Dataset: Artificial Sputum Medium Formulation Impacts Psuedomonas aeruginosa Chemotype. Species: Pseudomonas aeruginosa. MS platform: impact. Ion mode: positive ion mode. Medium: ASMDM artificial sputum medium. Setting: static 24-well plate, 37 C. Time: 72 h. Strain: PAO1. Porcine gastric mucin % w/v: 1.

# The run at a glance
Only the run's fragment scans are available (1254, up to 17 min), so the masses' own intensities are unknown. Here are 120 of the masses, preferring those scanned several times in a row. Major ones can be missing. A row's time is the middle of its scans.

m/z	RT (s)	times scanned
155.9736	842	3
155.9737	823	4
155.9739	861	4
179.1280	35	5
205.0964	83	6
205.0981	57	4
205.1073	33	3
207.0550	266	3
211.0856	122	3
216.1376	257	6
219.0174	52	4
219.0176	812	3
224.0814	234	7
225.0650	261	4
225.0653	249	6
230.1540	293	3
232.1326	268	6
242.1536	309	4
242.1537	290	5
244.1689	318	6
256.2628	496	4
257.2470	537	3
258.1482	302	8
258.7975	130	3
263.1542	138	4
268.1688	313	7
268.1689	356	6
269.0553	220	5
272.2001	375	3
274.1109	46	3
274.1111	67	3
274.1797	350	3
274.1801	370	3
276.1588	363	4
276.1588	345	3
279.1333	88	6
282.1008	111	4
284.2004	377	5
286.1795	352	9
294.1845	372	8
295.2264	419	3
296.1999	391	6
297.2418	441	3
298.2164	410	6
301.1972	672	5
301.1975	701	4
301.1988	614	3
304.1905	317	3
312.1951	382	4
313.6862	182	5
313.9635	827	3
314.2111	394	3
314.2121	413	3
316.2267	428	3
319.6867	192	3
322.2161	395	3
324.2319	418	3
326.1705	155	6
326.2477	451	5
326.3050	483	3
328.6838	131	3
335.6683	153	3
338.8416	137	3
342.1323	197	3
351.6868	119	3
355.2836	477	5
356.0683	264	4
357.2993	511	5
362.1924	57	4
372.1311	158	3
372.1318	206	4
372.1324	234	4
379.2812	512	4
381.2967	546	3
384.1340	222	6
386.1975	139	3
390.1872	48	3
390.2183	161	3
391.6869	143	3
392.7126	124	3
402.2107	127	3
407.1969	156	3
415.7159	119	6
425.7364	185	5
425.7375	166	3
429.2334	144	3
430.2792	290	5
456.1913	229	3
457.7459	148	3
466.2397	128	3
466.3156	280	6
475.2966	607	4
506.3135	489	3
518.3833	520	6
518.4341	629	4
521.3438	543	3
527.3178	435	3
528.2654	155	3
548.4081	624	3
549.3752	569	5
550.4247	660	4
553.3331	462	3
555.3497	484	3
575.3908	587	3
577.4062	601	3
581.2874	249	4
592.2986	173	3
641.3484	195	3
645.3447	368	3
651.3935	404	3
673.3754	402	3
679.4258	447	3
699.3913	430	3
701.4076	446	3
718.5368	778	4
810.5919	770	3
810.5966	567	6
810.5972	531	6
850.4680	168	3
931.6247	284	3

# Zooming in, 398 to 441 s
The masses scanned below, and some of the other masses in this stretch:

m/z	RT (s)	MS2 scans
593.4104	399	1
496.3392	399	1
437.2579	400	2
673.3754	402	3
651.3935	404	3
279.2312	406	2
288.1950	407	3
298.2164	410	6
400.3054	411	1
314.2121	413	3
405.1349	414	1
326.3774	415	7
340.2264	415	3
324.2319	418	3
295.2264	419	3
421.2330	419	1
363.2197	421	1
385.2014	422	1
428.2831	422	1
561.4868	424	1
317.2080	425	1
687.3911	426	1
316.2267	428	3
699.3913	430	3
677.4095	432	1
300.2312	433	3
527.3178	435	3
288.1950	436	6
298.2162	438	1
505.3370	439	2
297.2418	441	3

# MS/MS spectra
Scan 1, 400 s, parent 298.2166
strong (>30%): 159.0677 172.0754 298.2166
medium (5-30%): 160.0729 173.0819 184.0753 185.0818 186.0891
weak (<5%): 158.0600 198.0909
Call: [M+H]+ of C20H27NO; a weak lead is CCCCCCCCC=CCc1cc(=O)c2ccccc2[nH]1 or something close to it. (p = 0.53).
Peak formulas, by exact mass: 159.0677 C10H9NO+•; 172.0754 C11H10NO+; 173.0819 C11H11NO+•; 184.0753 C12H10NO+; 185.0818 C12H11NO+•; 198.0909 C13H12NO+; 298.2166 precursor

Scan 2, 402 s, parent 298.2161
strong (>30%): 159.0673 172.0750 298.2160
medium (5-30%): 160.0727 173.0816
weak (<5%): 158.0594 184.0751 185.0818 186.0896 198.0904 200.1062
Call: [M+H]+ of C20H27NO; a weak lead is CCCCCCCCC=CCc1cc(=O)c2ccccc2[nH]1 or something close to it. (p = 0.53).
Peak formulas, by exact mass: 158.0594 C10H8NO+; 159.0673 C10H9NO+•; 172.0750 C11H10NO+; 184.0751 C12H10NO+; 198.0904 C13H12NO+; 298.2160 precursor

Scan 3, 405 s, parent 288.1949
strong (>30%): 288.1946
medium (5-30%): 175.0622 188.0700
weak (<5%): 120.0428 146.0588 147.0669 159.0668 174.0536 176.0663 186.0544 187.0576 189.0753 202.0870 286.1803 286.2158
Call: Ion formula C18H26NO2+; adduct and structure open. (p = 1.00). Class: Quinolines and derivatives.
Peak formulas, by exact mass: 146.0588 C9H8NO+; 175.0622 C10H9NO2+•; 188.0700 C11H10NO2+; 288.1946 precursor

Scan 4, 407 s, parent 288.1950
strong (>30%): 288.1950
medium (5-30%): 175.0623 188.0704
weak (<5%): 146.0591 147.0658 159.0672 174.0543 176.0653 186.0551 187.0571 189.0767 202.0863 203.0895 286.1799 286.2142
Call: Ion formula C18H26NO2+; adduct and structure open. (p = 1.00). Class: Quinolines and derivatives.
Peak formulas, by exact mass: 146.0591 C9H8NO+; 175.0623 C10H9NO2+•; 188.0704 C11H10NO2+; 202.0863 C12H12NO2+ (C6H14 lost); 288.1950 precursor

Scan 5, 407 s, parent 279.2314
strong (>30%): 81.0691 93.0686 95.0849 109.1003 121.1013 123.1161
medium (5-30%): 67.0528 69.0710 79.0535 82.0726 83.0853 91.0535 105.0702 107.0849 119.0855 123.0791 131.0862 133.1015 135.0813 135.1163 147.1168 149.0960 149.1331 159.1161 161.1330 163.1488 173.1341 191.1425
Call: Ion formula C18H31O2+; adduct and structure open. (p = 1.00).
Peak formulas, by exact mass: 79.0535 C6H7+; 81.0691 C6H9+; 83.0853 C6H11+; 91.0535 C7H7+; 93.0686 C7H9+; 95.0849 C7H11+; 105.0702 C8H9+; 107.0849 C8H11+; 109.1003 C8H13+; 119.0855 C9H11+; 121.1013 C9H13+; 123.0791 C8H11O+; 123.1161 C9H15+; 133.1015 C10H13+; 135.1163 C10H15+; 147.1168 C11H15+; 149.0960 C10H13O+; 191.1425 C13H19O+ (C5H12O lost)

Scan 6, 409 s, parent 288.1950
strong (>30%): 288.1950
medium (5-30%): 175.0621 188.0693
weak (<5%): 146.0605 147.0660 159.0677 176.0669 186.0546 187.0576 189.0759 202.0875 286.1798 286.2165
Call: Ion formula C18H26NO2+; adduct and structure open. A better scan would help confirm this. (p = 0.95).
Peak formulas, by exact mass: 175.0621 C10H9NO2+•; 188.0693 C11H10NO2+; 288.1950 precursor

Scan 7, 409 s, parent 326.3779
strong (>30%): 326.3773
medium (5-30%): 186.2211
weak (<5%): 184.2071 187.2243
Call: Likely Didecyl-dimethylammonium, CCCCCCCCCC[N+](C)(C)CCCCCCCCCC or a close isomer (C22H48N, [M]+). (p = 0.81). Class: Organonitrogen compounds.
Peak formulas, by exact mass: 186.2211 C12H28N+; 326.3773 precursor

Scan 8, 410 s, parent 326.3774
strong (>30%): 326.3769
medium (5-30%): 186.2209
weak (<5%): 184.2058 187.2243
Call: Likely Didecyl-dimethylammonium, CCCCCCCCCC[N+](C)(C)CCCCCCCCCC or a close isomer (C22H48N, [M]+). (p = 0.81).
Peak formulas, by exact mass: 184.2058 C12H26N+; 186.2209 C12H28N+; 326.3769 precursor

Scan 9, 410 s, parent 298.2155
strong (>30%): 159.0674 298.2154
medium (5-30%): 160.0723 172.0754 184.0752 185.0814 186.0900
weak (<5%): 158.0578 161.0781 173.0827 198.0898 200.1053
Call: [M+H]+ of C20H27NO; a weak lead is CCCCCCCCC=CCc1cc(=O)c2ccccc2[nH]1 or something close to it. (p = 0.52). Class: Quinolines and derivatives.
Peak formulas, by exact mass: 159.0674 C10H9NO+•; 172.0754 C11H10NO+; 173.0827 C11H11NO+•; 184.0752 C12H10NO+; 186.0900 C12H12NO+; 198.0898 C13H12NO+; 200.1053 C13H14NO+ (C7H14 lost); 298.2154 precursor

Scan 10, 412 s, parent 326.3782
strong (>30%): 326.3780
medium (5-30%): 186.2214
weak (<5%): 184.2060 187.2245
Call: Likely Didecyl-dimethylammonium, CCCCCCCCCC[N+](C)(C)CCCCCCCCCC or a close isomer (C22H48N, [M]+). (p = 0.81). Class: Organonitrogen compounds.
Peak formulas, by exact mass: 184.2060 C12H26N+; 186.2214 C12H28N+; 326.3780 precursor

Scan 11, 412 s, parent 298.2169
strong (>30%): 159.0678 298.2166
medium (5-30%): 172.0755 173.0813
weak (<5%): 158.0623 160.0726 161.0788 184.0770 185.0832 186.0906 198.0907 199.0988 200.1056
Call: [M+H]+ of C20H27NO; a weak lead is CCCCCCCCC=CCc1cc(=O)c2ccccc2[nH]1 or something close to it. (p = 0.52).
Peak formulas, by exact mass: 159.0678 C10H9NO+•; 172.0755 C11H10NO+; 186.0906 C12H12NO+; 198.0907 C13H12NO+; 200.1056 C13H14NO+ (C7H14 lost); 298.2166 precursor

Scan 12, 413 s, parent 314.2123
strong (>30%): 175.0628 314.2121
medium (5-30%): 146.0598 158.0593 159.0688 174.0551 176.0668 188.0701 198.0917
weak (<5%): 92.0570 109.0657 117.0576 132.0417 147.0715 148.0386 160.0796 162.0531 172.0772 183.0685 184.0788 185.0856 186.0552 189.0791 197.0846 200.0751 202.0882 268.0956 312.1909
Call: C20H28NO2+; most likely C20H27NO2 as [M+H]+. No structure assigned. A better scan would help confirm this. (p = 0.73).
Peak formulas, by exact mass: 146.0598 C9H8NO+; 158.0593 C10H8NO+; 174.0551 C10H8NO2+; 175.0628 C10H9NO2+•; 186.0552 C11H8NO2+; 188.0701 C11H10NO2+; 314.2121 precursor
Candidates for C20H27NO2 [M+H]+, with the chance of each: 1-hydroxy-2-[(Z)-undec-4-enyl]quinolin-4-one, CCCCCCC=CCCCc1cc(=O)c2ccccc2n1O (26%); 1-methoxy-3-methyl-2-[(E)-non-2-enyl]quinolin-4-one, CCCCCCC=CCc1c(C)c(=O)c2ccccc2n1OC (11%); 2-((Z)-undec-4'-enyl)-4-hydroxyquinoline N-oxide, CCCCCCC=CCCCc1cc(O)c2ccccc2[n+]1[O-] (3%); something else (60%)

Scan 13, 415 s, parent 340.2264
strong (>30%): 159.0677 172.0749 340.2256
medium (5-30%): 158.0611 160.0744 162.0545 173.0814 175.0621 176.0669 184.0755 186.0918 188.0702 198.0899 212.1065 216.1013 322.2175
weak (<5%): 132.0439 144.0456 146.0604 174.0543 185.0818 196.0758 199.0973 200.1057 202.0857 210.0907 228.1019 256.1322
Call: Level 3: related to the [M+H]+ ion of a known compound, CCCCCC=CCc1c(C)c(O)c2ccccc2[n+]1[O-], with +C4H6 (+54.0470 Da). That gives C22H29NO2 ([M+H]+). The scaffold is a hypothesis.
Peak formulas, by exact mass: 132.0439 C8H6NO+; 146.0604 C9H8NO+; 159.0677 C10H9NO+•; 160.0744 C10H10NO+; 162.0545 C9H8NO2+; 172.0749 C11H10NO+; 174.0543 C10H8NO2+; 175.0621 C10H9NO2+•; 184.0755 C12H10NO+; 188.0702 C11H10NO2+; 196.0758 C13H10NO+; 198.0899 C13H12NO+; 200.1057 C13H14NO+; 202.0857 C12H12NO2+; 210.0907 C14H12NO+; 212.1065 C14H14NO+; 216.1013 C13H14NO2+; 228.1019 C14H14NO2+; 256.1322 C16H18NO2+ (C6H12 lost); 340.2256 precursor

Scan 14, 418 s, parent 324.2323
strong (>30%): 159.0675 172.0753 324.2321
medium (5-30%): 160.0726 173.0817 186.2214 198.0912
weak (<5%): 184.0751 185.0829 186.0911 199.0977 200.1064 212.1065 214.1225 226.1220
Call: Best ion formula, uncertain: C22H30NO+. (p = 0.67).
Peak formulas, by exact mass: 159.0675 C10H9NO+•; 172.0753 C11H10NO+; 184.0751 C12H10NO+; 186.0911 C12H12NO+; 198.0912 C13H12NO+; 212.1065 C14H14NO+; 324.2321 precursor

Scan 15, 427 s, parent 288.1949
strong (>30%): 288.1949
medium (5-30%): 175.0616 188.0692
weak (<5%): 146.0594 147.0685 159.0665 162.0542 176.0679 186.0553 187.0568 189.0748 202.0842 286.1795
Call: Ion formula C18H26NO2+; adduct and structure open. (p = 1.00).
Peak formulas, by exact mass: 146.0594 C9H8NO+; 162.0542 C9H8NO2+; 175.0616 C10H9NO2+•; 188.0692 C11H10NO2+; 288.1949 precursor

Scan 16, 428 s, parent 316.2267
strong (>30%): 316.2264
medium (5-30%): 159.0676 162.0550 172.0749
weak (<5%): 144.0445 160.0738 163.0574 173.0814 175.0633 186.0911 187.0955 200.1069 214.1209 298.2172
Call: C20H30NO2+; most likely C20H29NO2 as [M+H]+. No structure assigned. (p = 1.00). Class: Quinolines and derivatives.
Peak formulas, by exact mass: 144.0445 C9H6NO+; 159.0676 C10H9NO+•; 162.0550 C9H8NO2+; 172.0749 C11H10NO+; 186.0911 C12H12NO+; 214.1209 C14H16NO+; 316.2264 precursor
Candidates for C20H29NO2 [M+H]+, with the chance of each: CCCCCCCCCCCc1cc(O)c2ccccc2[n+]1[O-] (in silico) (13%); something else (87%)

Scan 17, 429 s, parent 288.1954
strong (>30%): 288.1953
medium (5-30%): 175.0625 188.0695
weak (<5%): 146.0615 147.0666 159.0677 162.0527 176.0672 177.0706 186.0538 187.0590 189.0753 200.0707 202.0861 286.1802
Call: Ion formula C18H26NO2+; adduct and structure open. (p = 1.00).
Peak formulas, by exact mass: 147.0666 C9H9NO+•; 175.0625 C10H9NO2+•; 188.0695 C11H10NO2+; 202.0861 C12H12NO2+ (C6H14 lost); 288.1953 precursor

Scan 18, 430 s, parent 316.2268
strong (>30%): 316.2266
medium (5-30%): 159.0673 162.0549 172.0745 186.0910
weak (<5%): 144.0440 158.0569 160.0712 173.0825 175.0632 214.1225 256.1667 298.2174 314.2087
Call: C20H30NO2+; most likely C20H29NO2 as [M+H]+. No structure assigned. (p = 0.99).
Peak formulas, by exact mass: 144.0440 C9H6NO+; 159.0673 C10H9NO+•; 162.0549 C9H8NO2+; 172.0745 C11H10NO+; 186.0910 C12H12NO+; 214.1225 C14H16NO+; 316.2266 precursor
Candidates for C20H29NO2 [M+H]+, with the chance of each: 1-hydroxy-2-undecylquinolin-4-one, CCCCCCCCCCCc1cc(=O)c2ccccc2n1O (47%); something else (53%)

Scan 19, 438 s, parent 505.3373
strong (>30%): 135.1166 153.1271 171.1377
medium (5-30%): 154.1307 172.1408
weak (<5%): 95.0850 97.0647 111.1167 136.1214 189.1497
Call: [M+H]+, C26H48O9, CCCCCCCC(CC(=O)O)OC(=O)CC(CCCCCCC)OC1OC(C)C(O)C(O)C1O, Rha-C10-C10 [level 2] Stereochemistry is not determined.
Peak formulas, by exact mass: 95.0850 C7H11+; 97.0647 C6H9O+; 111.1167 C8H15+; 135.1166 C10H15+; 153.1271 C10H17O+; 171.1377 C10H19O2+

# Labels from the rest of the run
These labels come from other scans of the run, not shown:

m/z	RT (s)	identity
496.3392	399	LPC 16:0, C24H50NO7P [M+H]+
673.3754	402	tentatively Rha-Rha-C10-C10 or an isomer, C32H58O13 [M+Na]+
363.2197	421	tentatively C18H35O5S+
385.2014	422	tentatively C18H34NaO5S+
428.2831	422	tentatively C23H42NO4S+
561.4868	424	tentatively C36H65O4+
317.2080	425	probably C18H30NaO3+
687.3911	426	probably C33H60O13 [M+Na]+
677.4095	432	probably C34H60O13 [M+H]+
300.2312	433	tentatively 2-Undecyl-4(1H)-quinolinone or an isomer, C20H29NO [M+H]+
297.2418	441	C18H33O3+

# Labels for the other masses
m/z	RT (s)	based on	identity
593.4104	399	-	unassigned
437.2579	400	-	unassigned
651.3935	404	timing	probably [M+H]+ of the molecule that gives 673.3754 (tentatively Rha-Rha-C10-C10 or an isomer)
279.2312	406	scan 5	C18H31O2+
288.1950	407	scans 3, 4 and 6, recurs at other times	C18H26NO2+ (perhaps background, or a peak's tail)
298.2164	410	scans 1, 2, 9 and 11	tentatively CCCCCCCCC=CCc1cc(=O)c2ccccc2[nH]1 or an isomer, C20H27NO [M+H]+
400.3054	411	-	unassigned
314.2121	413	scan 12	probably C20H27NO2 [M+H]+
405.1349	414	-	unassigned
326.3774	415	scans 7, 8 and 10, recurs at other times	likely Didecyl-dimethylammonium or an isomer, C22H48N [M]+, usually a lab contaminant (perhaps background, or a peak's tail)
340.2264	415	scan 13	probably C22H29NO2 [M+H]+
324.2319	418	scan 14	tentatively C22H30NO+
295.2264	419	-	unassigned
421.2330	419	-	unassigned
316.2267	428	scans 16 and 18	probably C20H29NO2 [M+H]+
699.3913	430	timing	probably [M+Na]+ of the molecule that gives 677.4095 (C34H60O13)
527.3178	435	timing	probably [M+Na]+ of the molecule that gives 505.3370 (putatively Rha-C10-C10 or an isomer)
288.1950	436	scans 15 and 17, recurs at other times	C18H26NO2+ (perhaps background, or a peak's tail)
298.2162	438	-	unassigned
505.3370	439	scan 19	putatively Rha-C10-C10 or an isomer, C26H48O9 [M+H]+

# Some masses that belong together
- At 402 s, 2 masses probably come from one molecule, tentatively Rha-Rha-C10-C10 or an isomer (C32H58O13): 673.3754 [M+Na]+ and 651.3935 [M+H]+.
- At 432 s, 2 masses probably come from one molecule, C34H60O13: 677.4095 [M+H]+ and 699.3913 [M+Na]+.
- At 439 s, 2 masses probably come from one molecule, putatively Rha-C10-C10 or an isomer (C26H48O9): 505.3370 [M+H]+ and 527.3178 [M+Na]+.